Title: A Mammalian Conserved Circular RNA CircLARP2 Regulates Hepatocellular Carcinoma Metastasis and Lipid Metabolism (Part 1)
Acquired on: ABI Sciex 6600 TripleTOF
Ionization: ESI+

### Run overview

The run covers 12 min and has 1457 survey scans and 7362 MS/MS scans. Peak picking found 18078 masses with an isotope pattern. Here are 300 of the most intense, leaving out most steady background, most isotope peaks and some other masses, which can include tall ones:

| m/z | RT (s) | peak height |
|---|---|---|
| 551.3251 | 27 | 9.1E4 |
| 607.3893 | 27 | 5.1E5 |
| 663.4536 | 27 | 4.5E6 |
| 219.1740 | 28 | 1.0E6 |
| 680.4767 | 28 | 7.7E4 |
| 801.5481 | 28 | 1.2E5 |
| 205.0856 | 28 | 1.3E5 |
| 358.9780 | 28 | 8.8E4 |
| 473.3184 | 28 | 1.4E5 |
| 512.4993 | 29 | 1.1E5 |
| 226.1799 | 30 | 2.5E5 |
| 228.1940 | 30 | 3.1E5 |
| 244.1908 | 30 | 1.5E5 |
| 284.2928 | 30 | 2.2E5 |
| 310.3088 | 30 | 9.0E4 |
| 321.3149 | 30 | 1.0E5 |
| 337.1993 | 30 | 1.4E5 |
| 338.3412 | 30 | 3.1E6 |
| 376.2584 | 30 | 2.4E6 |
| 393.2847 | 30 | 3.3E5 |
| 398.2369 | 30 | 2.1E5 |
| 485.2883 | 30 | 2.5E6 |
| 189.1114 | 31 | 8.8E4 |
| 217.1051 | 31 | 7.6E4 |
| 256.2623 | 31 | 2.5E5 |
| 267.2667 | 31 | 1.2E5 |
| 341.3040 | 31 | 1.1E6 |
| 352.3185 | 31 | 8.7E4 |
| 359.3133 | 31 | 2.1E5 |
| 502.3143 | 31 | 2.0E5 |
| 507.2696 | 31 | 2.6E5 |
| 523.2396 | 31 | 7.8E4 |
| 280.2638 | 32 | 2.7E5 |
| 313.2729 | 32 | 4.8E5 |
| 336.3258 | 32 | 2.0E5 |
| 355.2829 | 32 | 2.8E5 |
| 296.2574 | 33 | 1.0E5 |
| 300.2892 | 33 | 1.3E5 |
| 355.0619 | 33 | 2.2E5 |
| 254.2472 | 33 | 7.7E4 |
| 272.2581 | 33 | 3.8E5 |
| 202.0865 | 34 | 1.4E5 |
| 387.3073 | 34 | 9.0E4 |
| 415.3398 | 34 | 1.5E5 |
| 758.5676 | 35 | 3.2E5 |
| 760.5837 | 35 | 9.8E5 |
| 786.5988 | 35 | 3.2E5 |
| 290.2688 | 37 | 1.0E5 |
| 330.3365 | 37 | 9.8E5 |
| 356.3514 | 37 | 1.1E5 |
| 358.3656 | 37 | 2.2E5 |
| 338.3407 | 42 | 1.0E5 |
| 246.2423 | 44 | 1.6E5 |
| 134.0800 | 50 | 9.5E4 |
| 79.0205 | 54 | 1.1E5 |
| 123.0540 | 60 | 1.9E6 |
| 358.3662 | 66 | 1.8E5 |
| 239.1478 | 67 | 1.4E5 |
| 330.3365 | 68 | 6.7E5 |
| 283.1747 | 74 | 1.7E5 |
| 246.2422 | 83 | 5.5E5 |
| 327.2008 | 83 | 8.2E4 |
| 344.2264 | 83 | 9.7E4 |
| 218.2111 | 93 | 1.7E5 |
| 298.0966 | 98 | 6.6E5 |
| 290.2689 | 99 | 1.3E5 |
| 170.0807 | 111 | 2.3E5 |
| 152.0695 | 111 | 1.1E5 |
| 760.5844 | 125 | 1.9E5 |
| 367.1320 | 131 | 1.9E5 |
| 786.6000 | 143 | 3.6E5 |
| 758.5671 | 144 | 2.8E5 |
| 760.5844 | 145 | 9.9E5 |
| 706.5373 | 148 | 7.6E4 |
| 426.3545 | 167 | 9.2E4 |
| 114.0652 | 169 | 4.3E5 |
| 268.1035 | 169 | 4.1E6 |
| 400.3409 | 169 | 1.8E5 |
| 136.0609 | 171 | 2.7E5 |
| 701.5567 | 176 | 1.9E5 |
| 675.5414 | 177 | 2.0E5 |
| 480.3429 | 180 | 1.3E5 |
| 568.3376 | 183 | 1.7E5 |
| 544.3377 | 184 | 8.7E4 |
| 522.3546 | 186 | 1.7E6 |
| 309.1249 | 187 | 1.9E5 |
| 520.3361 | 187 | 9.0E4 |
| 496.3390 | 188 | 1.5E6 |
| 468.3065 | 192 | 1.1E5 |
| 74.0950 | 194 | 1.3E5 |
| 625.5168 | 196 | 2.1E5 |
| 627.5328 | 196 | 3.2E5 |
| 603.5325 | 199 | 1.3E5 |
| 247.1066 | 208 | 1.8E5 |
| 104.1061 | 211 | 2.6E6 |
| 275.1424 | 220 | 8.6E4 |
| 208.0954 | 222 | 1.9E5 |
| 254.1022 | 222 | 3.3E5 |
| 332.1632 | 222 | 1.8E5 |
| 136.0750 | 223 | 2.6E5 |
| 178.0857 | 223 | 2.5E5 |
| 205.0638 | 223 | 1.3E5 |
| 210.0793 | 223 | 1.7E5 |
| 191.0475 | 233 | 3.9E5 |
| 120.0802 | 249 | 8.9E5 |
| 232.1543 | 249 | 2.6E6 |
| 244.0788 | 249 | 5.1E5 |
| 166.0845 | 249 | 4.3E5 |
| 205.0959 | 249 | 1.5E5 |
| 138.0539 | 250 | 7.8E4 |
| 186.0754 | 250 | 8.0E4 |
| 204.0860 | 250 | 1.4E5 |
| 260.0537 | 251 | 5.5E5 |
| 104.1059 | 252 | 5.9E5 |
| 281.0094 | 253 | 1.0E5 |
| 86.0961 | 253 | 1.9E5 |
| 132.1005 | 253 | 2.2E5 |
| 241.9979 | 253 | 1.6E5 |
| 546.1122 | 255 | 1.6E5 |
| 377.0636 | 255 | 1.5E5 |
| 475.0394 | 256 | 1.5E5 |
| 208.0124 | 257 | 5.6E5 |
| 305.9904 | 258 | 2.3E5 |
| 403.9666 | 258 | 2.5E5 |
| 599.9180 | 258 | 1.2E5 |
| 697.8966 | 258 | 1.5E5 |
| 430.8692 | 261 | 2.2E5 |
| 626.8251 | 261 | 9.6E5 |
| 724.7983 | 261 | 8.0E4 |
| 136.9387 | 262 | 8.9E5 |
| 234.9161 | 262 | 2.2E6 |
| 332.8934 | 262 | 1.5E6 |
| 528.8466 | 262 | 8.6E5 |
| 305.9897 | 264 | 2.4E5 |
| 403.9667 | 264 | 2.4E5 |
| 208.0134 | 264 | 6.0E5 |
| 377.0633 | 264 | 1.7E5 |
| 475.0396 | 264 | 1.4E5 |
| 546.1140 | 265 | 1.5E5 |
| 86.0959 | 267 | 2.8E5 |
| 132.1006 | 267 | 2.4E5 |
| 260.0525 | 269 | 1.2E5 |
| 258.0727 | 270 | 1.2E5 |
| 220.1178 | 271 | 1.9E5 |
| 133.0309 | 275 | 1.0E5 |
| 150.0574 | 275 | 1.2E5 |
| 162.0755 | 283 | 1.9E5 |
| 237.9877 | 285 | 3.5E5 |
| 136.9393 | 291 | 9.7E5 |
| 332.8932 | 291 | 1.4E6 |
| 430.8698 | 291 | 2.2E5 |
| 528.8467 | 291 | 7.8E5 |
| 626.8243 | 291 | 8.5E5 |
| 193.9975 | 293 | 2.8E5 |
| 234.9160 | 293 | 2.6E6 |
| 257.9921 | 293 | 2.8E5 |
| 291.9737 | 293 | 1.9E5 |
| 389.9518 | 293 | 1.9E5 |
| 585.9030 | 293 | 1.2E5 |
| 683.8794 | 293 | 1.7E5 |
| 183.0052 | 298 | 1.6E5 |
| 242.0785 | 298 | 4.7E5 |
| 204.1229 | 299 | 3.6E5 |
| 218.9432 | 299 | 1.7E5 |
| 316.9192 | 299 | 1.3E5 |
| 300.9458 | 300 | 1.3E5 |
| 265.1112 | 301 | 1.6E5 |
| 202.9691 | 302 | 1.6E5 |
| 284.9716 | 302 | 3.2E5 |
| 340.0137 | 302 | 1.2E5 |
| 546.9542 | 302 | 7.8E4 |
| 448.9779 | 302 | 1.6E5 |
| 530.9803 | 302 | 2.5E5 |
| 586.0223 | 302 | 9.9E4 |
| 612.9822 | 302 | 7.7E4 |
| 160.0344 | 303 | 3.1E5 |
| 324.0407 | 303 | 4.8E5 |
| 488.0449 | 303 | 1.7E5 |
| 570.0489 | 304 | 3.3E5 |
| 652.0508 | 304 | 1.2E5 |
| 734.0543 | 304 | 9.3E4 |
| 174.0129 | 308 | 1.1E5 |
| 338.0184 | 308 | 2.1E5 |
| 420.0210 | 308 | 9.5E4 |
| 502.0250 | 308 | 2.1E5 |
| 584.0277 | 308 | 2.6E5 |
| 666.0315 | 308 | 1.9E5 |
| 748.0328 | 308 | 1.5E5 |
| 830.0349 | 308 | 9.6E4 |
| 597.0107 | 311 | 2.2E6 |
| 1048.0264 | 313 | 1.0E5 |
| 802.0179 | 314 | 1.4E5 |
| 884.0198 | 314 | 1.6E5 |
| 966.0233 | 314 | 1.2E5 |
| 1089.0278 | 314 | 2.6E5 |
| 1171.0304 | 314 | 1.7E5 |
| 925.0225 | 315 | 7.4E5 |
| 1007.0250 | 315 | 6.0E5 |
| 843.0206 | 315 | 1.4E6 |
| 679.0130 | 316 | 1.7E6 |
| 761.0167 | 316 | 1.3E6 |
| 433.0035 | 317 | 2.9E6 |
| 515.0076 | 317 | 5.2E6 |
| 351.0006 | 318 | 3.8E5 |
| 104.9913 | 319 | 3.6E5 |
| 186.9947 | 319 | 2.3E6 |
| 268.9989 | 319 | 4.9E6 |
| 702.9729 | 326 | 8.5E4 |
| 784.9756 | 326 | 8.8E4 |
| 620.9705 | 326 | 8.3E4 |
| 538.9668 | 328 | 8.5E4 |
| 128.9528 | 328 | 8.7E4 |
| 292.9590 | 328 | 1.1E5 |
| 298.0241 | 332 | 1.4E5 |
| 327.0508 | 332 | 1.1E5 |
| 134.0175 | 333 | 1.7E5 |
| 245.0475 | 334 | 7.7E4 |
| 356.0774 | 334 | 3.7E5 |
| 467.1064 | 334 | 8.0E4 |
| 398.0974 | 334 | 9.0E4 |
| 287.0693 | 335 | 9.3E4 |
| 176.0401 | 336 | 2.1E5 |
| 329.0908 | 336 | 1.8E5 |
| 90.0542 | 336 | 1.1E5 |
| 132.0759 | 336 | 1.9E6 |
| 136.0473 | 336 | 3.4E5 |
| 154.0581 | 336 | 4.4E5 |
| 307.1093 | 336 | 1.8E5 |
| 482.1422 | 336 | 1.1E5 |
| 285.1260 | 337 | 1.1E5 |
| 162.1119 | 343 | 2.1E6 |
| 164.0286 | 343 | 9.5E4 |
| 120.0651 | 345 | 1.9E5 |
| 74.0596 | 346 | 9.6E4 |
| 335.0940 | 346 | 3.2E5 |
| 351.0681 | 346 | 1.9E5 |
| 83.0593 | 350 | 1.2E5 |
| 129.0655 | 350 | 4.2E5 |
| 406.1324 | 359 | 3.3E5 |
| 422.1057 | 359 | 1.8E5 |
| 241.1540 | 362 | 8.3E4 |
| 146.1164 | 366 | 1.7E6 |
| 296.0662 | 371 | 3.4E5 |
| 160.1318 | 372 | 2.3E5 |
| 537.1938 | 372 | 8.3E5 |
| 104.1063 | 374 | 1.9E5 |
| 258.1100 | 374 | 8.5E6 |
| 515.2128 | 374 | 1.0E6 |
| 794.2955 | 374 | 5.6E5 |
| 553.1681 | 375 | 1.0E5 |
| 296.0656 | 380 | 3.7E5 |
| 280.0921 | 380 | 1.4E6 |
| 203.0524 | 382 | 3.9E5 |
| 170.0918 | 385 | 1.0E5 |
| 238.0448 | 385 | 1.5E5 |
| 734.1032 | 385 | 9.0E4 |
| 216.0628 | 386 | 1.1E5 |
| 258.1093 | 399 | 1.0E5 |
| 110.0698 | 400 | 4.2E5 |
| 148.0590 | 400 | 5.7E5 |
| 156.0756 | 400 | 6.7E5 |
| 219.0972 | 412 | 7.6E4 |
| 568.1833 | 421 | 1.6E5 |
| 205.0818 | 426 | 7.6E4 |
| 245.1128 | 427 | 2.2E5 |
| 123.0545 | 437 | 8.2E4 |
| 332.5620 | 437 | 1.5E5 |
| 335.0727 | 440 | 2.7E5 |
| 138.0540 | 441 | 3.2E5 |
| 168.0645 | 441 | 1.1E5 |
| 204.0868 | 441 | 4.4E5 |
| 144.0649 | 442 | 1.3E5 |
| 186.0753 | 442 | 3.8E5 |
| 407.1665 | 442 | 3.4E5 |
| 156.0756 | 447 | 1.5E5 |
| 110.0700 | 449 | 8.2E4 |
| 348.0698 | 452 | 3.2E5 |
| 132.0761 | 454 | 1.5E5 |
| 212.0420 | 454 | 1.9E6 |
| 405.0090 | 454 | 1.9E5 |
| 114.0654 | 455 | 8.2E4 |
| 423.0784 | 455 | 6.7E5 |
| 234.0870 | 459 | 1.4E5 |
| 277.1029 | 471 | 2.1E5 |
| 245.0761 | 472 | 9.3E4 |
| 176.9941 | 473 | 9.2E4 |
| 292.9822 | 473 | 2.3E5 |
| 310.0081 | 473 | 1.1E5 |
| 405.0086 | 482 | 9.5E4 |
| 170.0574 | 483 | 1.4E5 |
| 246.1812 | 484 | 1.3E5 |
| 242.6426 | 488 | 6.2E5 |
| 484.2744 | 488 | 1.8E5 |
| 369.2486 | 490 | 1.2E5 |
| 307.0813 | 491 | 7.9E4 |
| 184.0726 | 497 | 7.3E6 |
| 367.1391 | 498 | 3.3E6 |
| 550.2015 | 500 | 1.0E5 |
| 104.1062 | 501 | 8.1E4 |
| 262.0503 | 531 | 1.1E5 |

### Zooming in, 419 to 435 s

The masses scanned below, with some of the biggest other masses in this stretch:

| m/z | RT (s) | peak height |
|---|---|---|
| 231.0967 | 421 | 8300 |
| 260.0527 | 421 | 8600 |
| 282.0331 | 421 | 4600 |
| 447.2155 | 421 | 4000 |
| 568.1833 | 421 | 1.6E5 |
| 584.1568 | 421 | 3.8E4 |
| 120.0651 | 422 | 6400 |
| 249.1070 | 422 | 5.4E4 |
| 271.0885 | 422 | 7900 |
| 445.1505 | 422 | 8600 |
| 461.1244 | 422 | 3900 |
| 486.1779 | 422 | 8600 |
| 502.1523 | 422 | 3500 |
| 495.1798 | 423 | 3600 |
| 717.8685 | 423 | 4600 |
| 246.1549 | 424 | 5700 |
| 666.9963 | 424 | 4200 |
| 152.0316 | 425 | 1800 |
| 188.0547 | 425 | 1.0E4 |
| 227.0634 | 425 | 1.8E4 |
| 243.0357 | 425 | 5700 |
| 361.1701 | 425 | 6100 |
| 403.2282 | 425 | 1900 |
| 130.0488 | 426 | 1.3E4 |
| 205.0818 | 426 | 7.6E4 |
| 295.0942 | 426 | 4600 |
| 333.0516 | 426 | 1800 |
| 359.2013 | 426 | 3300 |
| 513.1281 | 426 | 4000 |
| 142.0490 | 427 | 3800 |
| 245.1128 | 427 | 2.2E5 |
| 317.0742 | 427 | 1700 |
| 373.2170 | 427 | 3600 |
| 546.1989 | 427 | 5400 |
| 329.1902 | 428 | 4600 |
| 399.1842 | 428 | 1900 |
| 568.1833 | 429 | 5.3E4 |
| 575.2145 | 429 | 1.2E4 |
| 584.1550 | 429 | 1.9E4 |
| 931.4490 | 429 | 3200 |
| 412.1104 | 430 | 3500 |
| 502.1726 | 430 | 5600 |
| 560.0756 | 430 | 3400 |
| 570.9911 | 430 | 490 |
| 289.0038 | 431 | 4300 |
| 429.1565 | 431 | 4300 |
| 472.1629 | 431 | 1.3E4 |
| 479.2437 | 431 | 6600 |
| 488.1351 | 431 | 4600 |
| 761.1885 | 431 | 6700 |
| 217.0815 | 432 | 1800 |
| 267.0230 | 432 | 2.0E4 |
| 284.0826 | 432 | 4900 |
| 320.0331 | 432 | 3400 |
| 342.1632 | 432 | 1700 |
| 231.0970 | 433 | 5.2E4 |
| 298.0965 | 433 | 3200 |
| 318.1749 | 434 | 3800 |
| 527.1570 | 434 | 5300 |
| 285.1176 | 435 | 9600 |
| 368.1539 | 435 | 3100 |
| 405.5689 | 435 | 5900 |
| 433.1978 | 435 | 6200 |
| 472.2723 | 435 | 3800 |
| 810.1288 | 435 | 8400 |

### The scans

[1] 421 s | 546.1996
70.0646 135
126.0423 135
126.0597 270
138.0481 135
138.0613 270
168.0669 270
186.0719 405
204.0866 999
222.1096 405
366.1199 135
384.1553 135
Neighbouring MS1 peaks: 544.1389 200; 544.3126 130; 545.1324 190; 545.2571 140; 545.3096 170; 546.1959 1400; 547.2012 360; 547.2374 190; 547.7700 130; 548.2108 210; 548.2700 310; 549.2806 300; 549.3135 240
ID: Likely formula C20H35NO16 ([M+H]+, ion C20H36NO16+).
Peak formulas, by exact mass: 366.1199 C17H20NO8+ | 204.0866 C8H14NO5+ | 168.0669 C8H10NO3+ | 70.0646 C4H8N+
Possible structures for C20H35NO16 [M+H]+ (probability): 17% alpha-Gal-(1->4)-Gal-(1->4)-GlcNAc, CC(=O)NC1C(O)OC(CO)C(OC2OC(CO)C(OC3OC(CO)C(O)C(O)C3O)C(O)C2O)C1O | 10% CC(=O)NC1C(OC2OC(CO)C(OC3OC(CO)C(O)C(O)C3O)C(O)C2O)OC(CO)C(O)C1O | 8% alpha-Man-(1->3)-Man-(1->4)-GlcNAc, CC(=O)NC1C(O)OC(CO)C(OC2OC(CO)C(O)C(OC3OC(CO)C(O)C(O)C3O)C2O)C1O | 7% beta-Galp-(1->4)-Glcp-(1->3)-GalpNAc, CC(=O)NC1C(O)OC(CO)C(O)C1OC1OC(CO)C(OC2OC(CO)C(O)C(O)C2O)C(O)C1O | 6% CC(=O)NC1C(O)OC(CO)C(OC2OC(CO)C(O)C(O)C2O)C1OC1OC(CO)C(O)C(O)C1O | 52% other

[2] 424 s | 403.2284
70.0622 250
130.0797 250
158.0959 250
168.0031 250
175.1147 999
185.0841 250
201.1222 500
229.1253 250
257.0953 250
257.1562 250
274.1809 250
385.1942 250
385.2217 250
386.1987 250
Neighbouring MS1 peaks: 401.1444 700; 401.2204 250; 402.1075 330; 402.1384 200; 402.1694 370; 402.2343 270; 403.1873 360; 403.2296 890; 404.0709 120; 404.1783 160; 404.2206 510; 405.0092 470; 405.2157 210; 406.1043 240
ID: Formula candidates: C19H35N2O5S+ 0.09. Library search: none. The spectrum may be mixed.

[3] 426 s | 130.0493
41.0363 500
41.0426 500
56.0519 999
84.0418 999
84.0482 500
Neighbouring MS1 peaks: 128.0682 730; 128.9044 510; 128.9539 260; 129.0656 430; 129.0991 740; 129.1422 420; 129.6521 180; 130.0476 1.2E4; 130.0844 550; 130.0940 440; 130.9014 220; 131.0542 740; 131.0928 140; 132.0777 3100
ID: Ion formula C5H8NO3+; adduct and structure open. A better scan would help confirm this. Some main peaks are unassigned, so the spectrum may be mixed.

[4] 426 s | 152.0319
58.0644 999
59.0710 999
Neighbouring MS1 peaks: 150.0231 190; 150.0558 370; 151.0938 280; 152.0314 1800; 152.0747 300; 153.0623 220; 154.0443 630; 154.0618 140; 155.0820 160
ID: Ion formula C5H7NNaO3+; adduct and structure open. This ion alone may not settle the call. Some main peaks are unassigned, so the spectrum may be mixed.

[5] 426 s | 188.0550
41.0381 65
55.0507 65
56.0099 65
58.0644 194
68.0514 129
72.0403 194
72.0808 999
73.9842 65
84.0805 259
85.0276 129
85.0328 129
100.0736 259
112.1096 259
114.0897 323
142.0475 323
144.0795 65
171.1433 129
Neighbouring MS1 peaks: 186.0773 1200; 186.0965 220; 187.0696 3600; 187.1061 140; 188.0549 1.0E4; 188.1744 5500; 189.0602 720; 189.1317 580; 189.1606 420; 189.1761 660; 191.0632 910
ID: Ion formula C7H10NO5+; adduct and structure open.

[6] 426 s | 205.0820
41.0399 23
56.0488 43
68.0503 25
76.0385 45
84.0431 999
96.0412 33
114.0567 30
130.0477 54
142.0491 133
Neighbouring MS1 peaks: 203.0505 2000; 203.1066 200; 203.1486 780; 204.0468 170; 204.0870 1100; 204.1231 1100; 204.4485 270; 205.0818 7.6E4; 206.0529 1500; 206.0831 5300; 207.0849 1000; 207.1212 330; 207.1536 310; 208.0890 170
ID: Level 2: Glutamylglycine | C7H12N2O5 | [M+H]+ | C(N)(CCC(=O)NCC(=O)O)C(=O)O No standard was run, so an isomer is possible. Class: Organic acids and derivatives > Carboxylic acids and derivatives.
Peak formulas, by exact mass: 142.0491 C6H8NO3+ (loss of CH5NO2) | 84.0431 C4H6NO+ | 76.0385 C2H6NO2+ | 68.0503 C4H6N+ | 56.0488 C3H6N+ | 41.0399 C3H5+

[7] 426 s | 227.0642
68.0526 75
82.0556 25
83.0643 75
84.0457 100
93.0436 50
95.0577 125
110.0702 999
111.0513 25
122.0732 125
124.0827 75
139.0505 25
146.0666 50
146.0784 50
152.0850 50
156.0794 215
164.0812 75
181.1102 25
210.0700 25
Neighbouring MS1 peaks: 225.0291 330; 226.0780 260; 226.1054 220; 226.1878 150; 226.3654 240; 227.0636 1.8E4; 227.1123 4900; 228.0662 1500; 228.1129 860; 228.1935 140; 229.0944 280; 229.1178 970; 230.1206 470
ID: Appears at about the same time as scan 6, and together they fit one molecule, C7H12N2O5, as [M+H]+ there and [M+Na]+ here. [M+Na]+ of C7H12N2O5, probably Glutamylglycine, NC(CCC(=O)NCC(=O)O)C(=O)O. Likely class: Carboxylic acids and derivatives. This ion alone may not settle the call.
Peak formulas, by exact mass: 95.0577 C3H8N2Na+ | 84.0457 C4H6NO+

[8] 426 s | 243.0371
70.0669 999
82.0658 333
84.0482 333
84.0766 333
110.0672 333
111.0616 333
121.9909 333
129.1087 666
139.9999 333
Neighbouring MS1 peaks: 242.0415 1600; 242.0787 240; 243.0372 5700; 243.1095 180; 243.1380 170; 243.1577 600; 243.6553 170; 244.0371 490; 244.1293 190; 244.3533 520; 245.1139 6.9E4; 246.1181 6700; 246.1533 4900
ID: Ion formula C7H12KN2O5+; adduct and structure open. This ion alone may not settle the call. Some main peaks are unassigned, so the spectrum may be mixed.

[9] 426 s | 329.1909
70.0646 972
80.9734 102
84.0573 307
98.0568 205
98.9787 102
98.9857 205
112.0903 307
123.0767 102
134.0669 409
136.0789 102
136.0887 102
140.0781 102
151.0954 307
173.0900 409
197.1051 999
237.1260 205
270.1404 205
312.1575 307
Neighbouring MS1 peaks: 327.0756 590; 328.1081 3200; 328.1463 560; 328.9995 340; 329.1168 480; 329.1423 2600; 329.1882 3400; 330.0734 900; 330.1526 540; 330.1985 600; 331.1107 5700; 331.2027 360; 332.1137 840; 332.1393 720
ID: Fragments with one fitting formula: 70.0646 C4H8N+. Possible markers: 70.0646 (proline immonium). Formula: undetermined. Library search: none. The spectrum may be mixed.

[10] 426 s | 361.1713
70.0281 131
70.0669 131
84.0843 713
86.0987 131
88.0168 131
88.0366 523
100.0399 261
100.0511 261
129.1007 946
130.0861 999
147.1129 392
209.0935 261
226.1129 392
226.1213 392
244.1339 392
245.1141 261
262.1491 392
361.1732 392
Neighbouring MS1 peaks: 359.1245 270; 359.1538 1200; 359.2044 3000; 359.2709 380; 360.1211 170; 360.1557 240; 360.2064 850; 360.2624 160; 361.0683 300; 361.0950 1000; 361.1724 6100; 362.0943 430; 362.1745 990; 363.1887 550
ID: Tentative composition C14H25N4O7+. This spectrum alone may not be enough to confirm it.
Peak formulas, by exact mass: 361.1732 precursor | 245.1141 C10H17N2O5+ | 209.0935 C10H13N2O3+ | 147.1129 C6H15N2O2+ | 130.0861 C6H12NO2+ | 129.1007 C6H13N2O+ | 100.0511 C3H6N3O+ | 100.0399 C4H6NO2+ | 70.0281 C3H4NO+

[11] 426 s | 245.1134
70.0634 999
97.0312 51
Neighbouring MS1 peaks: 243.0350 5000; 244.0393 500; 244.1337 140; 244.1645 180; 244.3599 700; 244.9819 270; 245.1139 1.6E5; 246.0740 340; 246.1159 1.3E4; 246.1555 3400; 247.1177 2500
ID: Tentative composition C10H17N2O5+. A better scan would help confirm this.

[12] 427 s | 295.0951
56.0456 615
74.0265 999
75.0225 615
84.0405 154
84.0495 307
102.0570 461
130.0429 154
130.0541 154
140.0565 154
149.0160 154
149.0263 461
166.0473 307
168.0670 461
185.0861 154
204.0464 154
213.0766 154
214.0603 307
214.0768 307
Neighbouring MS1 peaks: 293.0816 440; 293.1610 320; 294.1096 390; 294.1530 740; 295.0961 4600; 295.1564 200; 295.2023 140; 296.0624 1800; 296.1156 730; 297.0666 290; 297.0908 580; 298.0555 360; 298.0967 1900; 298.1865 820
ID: Ion formula C10H19N2O6S+; adduct and structure open. Likely class: Carboxylic acids and derivatives.
Peak formulas, by exact mass: 213.0766 C10H13O5+ | 168.0670 C8H10NO3+ | 149.0263 C5H9O3S+ | 149.0160 C7H5N2S+ | 140.0565 C3H10NO5+

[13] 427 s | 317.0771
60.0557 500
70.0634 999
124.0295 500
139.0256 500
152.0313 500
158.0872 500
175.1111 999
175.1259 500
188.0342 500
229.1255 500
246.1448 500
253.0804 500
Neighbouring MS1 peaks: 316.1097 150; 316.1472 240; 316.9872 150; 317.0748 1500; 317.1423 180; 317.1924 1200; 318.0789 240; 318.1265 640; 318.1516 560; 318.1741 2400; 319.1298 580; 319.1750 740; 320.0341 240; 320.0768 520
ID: Elutes with scan 12, and together they fit one molecule, C10H18N2O6S, as [M+H]+ there and [M+Na]+ here. That would make the ion C10H18N2NaO6S+.
Peak formulas, by exact mass: 253.0804 C9H14N2NaO5+ (loss of CH4OS) | 188.0342 C5H11NNaO3S+ | 152.0313 C5H7NNaO3+

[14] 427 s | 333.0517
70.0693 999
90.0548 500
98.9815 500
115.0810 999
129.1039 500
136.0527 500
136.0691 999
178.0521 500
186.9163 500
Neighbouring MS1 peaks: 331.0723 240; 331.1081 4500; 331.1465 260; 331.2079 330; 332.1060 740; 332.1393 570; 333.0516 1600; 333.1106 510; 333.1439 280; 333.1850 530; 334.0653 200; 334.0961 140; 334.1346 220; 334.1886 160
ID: Appears at about the same time as scan 12, and together they fit one molecule, C10H18N2O6S, as [M+H]+ there and [M+K]+ here. So this ion is probably C10H18KN2O6S+.

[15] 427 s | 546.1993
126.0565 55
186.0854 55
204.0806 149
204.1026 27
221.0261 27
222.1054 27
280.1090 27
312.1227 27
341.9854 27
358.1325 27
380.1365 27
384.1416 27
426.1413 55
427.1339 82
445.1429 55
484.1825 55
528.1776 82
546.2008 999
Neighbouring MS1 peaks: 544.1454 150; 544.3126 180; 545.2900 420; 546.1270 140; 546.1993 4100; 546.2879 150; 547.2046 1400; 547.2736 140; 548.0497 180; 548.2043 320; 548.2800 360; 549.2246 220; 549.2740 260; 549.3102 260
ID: Tentative composition C20H36NO16+. A better scan would help confirm this.
Peak formulas, by exact mass: 546.2008 precursor | 358.1325 C12H24NO11+ | 204.1026 C12H14NO2+ | 204.0806 C15H10N+
Possible structures for C20H35NO16 [M+H]+ (probability): 11% alpha-Gal-(1->4)-Gal-(1->4)-GlcNAc, CC(=O)NC1C(O)OC(CO)C(OC2OC(CO)C(OC3OC(CO)C(O)C(O)C3O)C(O)C2O)C1O | 6% CC(=O)NC1C(OC2OC(CO)C(OC3OC(CO)C(O)C(O)C3O)C(O)C2O)OC(CO)C(O)C1O | 5% alpha-Man-(1->3)-Man-(1->4)-GlcNAc, CC(=O)NC1C(O)OC(CO)C(OC2OC(CO)C(O)C(OC3OC(CO)C(O)C(O)C3O)C2O)C1O | 4% beta-Galp-(1->4)-Glcp-(1->3)-GalpNAc, CC(=O)NC1C(O)OC(CO)C(O)C1OC1OC(CO)C(OC2OC(CO)C(O)C(O)C2O)C(O)C1O | 4% CC(=O)NC1C(O)OC(CO)C(OC2OC(CO)C(O)C(O)C2O)C1OC1OC(CO)C(O)C(O)C1O | 70% other

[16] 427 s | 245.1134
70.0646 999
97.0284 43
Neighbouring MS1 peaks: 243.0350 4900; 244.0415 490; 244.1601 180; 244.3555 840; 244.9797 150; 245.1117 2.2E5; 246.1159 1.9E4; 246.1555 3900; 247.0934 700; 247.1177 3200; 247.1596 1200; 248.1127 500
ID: Tentatively Prolylglutamic acid, O=C(O)CCC(NC(=O)C1CCCN1)C(=O)O or a related isomer (C10H16N2O5, [M+H]+). Likely class: Carboxylic acids and derivatives.
Peak formulas, by exact mass: 97.0284 C5H5O2+ | 70.0646 C4H8N+

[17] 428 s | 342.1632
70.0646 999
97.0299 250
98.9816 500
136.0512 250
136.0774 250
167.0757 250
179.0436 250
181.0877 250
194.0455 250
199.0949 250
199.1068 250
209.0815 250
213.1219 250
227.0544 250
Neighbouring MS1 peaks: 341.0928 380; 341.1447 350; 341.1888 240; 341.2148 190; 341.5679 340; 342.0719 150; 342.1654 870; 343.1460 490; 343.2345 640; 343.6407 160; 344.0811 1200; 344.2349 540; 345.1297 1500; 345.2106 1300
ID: Tentative composition C15H24N3O6+. A better scan would help confirm this. The spectrum may be mixed.
Peak formulas, by exact mass: 227.0544 C10H11O6+ | 213.1219 C10H17N2O3+ | 209.0815 C11H13O4+ | 199.1068 C9H15N2O3+ | 194.0455 C9H8NO4+ | 179.0436 C8H7N2O3+ | 136.0512 C6H6N3O+ | 97.0299 C5H5O2+ | 70.0646 C4H8N+
Possible structures for C15H23N3O6 [M+H]+ (probability): 11% Pro-Glu-Pro, O=C(O)CCC(NC(=O)C1CCCN1)C(=O)N1CCCC1C(=O)O | 4% Pro-Pro-Glu, O=C(O)CCC(NC(=O)C1CCCN1C(=O)C1CCCN1)C(=O)O | 85% other

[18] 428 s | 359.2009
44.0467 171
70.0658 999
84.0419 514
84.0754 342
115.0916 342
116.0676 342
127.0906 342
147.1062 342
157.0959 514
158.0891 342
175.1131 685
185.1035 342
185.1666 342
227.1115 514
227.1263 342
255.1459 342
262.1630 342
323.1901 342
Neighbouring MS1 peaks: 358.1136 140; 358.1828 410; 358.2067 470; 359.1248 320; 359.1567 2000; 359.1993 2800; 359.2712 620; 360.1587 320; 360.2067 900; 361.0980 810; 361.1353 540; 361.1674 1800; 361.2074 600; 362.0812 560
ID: Fragments with one fitting formula: 70.0658 C4H8N+. Possible markers: 70.0658 (proline immonium). Formula: undetermined. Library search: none. The spectrum may be mixed.

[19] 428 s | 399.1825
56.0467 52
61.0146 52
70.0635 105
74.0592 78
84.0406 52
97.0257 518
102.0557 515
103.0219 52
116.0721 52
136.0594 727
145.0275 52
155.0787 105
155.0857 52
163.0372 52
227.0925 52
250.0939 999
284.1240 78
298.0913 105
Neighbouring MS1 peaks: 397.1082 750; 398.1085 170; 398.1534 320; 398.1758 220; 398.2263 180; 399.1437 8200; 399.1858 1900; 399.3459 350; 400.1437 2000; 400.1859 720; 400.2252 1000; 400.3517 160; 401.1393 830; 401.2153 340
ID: Fragments with one fitting formula: 155.0857 C12H11+, 116.0721 C5H10NO2+, 102.0557 C4H8NO2+, 74.0592 C3H8NO+, 70.0635 C4H8N+. Formula: undetermined. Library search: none. The spectrum may be mixed.

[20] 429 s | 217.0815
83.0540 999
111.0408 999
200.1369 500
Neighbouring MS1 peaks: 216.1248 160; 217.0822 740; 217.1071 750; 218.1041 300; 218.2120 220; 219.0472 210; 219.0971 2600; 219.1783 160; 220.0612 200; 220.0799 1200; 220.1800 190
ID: Ion formula C8H13N2O5+; adduct and structure open. This ion alone may not settle the call. Some main peaks are unassigned, so the spectrum may be mixed. The spectrum may be mixed.

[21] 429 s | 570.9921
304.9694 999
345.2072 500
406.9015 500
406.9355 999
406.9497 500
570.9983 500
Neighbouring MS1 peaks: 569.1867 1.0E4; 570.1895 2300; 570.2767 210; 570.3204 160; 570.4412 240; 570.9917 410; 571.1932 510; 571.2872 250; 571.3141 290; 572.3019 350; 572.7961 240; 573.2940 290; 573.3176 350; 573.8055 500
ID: Likely inorganic or metal-containing ion. The spectrum may be mixed.

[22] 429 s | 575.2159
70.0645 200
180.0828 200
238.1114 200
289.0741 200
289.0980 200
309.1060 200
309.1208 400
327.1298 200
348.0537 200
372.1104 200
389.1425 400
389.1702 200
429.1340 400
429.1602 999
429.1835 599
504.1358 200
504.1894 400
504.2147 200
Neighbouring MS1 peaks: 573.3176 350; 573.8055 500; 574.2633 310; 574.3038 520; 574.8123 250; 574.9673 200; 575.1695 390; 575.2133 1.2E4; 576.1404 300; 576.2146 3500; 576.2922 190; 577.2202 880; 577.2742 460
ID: Neutral losses: C6H10O4 to 429.1602. Fragments with one fitting formula: 70.0645 C4H8N+. Possible markers: 70.0645 (proline immonium). Formula: undetermined. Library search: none.

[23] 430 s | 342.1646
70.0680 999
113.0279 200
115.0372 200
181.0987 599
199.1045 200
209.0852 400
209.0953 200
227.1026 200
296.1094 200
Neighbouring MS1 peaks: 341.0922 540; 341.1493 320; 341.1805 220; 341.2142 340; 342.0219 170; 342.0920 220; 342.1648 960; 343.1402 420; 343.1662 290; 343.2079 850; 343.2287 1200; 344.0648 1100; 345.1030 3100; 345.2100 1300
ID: Tentative composition C15H24N3O6+.
Peak formulas, by exact mass: 227.1026 C10H15N2O4+ | 181.0987 C9H13N2O2+
Possible structures for C15H23N3O6 [M+H]+ (probability): 17% Pro-Glu-Pro, O=C(O)CCC(NC(=O)C1CCCN1)C(=O)N1CCCC1C(=O)O | 7% Pro-Pro-Glu, O=C(O)CCC(NC(=O)C1CCCN1C(=O)C1CCCN1)C(=O)O | 3% NC(CCC(=O)N1CCCC1C(=O)N1CCCC1C(=O)O)C(=O)O (in silico) | 73% other

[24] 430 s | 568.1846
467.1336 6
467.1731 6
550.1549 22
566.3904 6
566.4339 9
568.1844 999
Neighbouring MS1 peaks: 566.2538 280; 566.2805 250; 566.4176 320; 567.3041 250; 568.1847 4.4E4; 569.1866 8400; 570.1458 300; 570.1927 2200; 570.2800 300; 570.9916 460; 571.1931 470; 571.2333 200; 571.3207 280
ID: Appears at about the same time as scan 1, and together they fit one molecule, C20H35NO16, as [M+H]+ there and [M+Na]+ here. So this ion is probably C20H35NNaO16+.
Peak formulas, by exact mass: 568.1844 precursor | 467.1336 C16H28NaO14+

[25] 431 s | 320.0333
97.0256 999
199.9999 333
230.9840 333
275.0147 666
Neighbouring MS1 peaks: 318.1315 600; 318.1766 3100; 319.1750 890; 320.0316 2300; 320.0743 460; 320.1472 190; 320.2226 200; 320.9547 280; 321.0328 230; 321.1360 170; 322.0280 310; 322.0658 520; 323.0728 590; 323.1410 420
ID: Likely Cystinylglycine, NC(CSSCC(N)C(=O)NCC(=O)O)C(=O)O or a close isomer (C8H15N3O5S2, [M+Na]+). Likely class: Carboxylic acids and derivatives. This ion alone may not settle the call.
Peak formulas, by exact mass: 275.0147 C7H12N2NaO4S2+ (loss of CH3NO) | 97.0256 C3H6NaO2+

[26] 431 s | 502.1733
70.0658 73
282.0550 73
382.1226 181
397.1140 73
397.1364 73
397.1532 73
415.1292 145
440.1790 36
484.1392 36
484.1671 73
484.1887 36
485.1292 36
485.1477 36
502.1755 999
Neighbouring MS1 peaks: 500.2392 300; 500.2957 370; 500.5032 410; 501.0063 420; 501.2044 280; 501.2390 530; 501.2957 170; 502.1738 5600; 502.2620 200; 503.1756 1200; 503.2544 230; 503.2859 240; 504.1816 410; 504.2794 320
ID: Neutral losses: NH3 to 485.1477. Fragments with one fitting formula: 70.0658 C4H8N+. Possible markers: 70.0658 (proline immonium). Formula candidates: C31H24N3O4+ 0.10. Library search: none.

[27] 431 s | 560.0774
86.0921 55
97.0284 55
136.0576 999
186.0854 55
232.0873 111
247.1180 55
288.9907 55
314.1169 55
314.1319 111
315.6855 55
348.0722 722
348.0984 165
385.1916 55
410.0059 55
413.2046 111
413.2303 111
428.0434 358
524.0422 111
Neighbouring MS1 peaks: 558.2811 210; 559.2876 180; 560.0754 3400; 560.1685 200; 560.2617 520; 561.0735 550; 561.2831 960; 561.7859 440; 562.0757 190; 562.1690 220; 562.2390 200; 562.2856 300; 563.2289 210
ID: Adenosine 5'-diphosphoribose, Nc1ncnc2c1ncn2C1OC(COP(=O)(O)OP(=O)(O)OCC(O)C(O)C(O)C=O)C(O)C1O or a close isomer (C15H23N5O14P2, [M+H]+). Likely class: Purine nucleotides.
Peak formulas, by exact mass: 186.0854 C7H12N3O3+ | 97.0284 C5H5O2+
Possible structures for C15H23N5O14P2 [M+H]+ (probability): 13% Adenosine 5'-diphosphoribose, Nc1ncnc2c1ncn2C1OC(COP(=O)(O)OP(=O)(O)OCC2OC(O)C(O)C2O)C(O)C1O | 87% other

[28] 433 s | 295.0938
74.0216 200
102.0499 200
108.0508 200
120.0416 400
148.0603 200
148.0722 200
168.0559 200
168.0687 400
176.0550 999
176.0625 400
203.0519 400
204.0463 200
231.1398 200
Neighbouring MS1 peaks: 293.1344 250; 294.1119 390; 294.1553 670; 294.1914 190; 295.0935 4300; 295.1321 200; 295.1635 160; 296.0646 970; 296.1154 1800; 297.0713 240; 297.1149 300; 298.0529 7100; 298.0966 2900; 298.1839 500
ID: Ion formula C14H11N6O2+; adduct and structure open. Likely class: Pteridines and derivatives.
Peak formulas, by exact mass: 176.0550 C7H6N5O+ | 168.0559 C10H6N3+ | 148.0603 C6H6N5+

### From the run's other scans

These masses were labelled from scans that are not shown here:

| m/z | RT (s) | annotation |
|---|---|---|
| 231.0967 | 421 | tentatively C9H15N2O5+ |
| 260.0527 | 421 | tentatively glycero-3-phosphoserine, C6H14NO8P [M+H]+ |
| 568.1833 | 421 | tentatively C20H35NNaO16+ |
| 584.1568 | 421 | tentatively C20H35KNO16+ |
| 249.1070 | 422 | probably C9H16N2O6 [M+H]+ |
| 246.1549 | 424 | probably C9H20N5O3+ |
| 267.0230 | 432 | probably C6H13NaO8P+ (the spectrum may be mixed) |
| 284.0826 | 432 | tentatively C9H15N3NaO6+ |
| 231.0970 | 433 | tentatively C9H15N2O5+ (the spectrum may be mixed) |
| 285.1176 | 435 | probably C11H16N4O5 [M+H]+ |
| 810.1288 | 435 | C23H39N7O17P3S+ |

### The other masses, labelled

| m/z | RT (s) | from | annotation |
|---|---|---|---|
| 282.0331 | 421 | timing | probably [M+Na]+ of the molecule that gives 260.0527 (tentatively glycero-3-phosphoserine) |
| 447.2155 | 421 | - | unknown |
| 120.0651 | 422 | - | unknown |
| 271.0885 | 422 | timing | probably [M+Na]+ of the molecule that gives 249.1070 (C9H16N2O6) |
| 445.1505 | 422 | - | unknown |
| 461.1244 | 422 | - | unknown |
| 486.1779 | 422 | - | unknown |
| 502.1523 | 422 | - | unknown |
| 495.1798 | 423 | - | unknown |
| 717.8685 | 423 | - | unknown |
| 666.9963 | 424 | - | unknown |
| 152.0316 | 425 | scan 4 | probably C5H7NNaO3+ (the spectrum may be mixed) |
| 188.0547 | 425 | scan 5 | probably C7H10NO5+ |
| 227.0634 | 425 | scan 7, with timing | probably [M+Na]+ of the molecule that gives 205.0818 (putatively Glutamylglycine) |
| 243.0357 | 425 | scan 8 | probably C7H12KN2O5+ (the spectrum may be mixed) |
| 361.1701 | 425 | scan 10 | tentatively C14H25N4O7+ |
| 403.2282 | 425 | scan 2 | unknown |
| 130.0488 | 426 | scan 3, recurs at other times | probably C5H8NO3+ (the spectrum may be mixed) (perhaps background, or a peak's tail) |
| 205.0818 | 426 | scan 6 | putatively Glutamylglycine, C7H12N2O5 [M+H]+ |
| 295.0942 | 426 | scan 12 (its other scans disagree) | C10H19N2O6S+, which with 317.0742 and 333.0516 fits [M+H]+ of C10H18N2O6S |
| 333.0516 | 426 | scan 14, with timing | probably [M+K]+ of the molecule that gives 295.0942 (C10H18N2O6S) |
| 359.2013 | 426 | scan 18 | unknown |
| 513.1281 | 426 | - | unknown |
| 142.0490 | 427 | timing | probably an in-source fragment of the molecule that gives 205.0818 (putatively Glutamylglycine) |
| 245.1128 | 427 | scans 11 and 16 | tentatively Prolylglutamic acid or an isomer, C10H16N2O5 [M+H]+ |
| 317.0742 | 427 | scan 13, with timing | probably [M+Na]+ of the molecule that gives 295.0942 (C10H18N2O6S) |
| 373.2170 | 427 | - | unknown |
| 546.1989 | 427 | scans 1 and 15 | probably C20H35NO16 [M+H]+ |
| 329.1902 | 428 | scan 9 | unknown |
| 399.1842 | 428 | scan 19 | unknown |
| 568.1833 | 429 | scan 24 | probably C20H35NO16 [M+Na]+ |
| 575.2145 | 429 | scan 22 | unknown |
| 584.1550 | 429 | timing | probably [M+K]+ of the molecule that gives 568.1833 (C20H35NO16) |
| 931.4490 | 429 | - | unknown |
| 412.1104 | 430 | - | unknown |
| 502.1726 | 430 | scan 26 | unknown |
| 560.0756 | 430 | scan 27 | Adenosine 5'-diphosphoribose or an isomer, C15H23N5O14P2 [M+H]+ |
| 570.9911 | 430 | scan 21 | probably an inorganic or metal-containing ion |
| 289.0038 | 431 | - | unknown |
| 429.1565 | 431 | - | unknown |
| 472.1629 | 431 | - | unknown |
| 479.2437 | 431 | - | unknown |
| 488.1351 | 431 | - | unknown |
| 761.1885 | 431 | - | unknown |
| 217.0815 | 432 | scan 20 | probably C8H13N2O5+ (the spectrum may be mixed) |
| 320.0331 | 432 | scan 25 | likely Cystinylglycine or an isomer, C8H15N3O5S2 [M+Na]+ |
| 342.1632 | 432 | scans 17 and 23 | tentatively C15H24N3O6+ (the spectrum may be mixed) |
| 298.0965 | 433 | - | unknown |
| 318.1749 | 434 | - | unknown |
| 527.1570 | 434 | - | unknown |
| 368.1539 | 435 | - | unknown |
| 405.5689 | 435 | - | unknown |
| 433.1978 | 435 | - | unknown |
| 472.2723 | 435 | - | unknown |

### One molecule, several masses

- At 421 s, 2 masses probably come from one molecule, tentatively glycero-3-phosphoserine (C6H14NO8P): 260.0527 [M+H]+ and 282.0331 [M+Na]+.
- At 422 s, 2 masses probably come from one molecule, C9H16N2O6: 249.1070 [M+H]+ and 271.0885 [M+Na]+.
- At 426 s, 3 masses probably come from one molecule, putatively Glutamylglycine (C7H12N2O5): 205.0818 [M+H]+, 227.0634 [M+Na]+ and 142.0490 fragment.
- At 426 s, 3 masses probably come from one molecule, C10H18N2O6S: 295.0942 [M+H]+, 317.0742 [M+Na]+ and 333.0516 [M+K]+.
- At 429 s, 2 masses probably come from one molecule, C20H35NO16: 568.1833 [M+Na]+ and 584.1550 [M+K]+.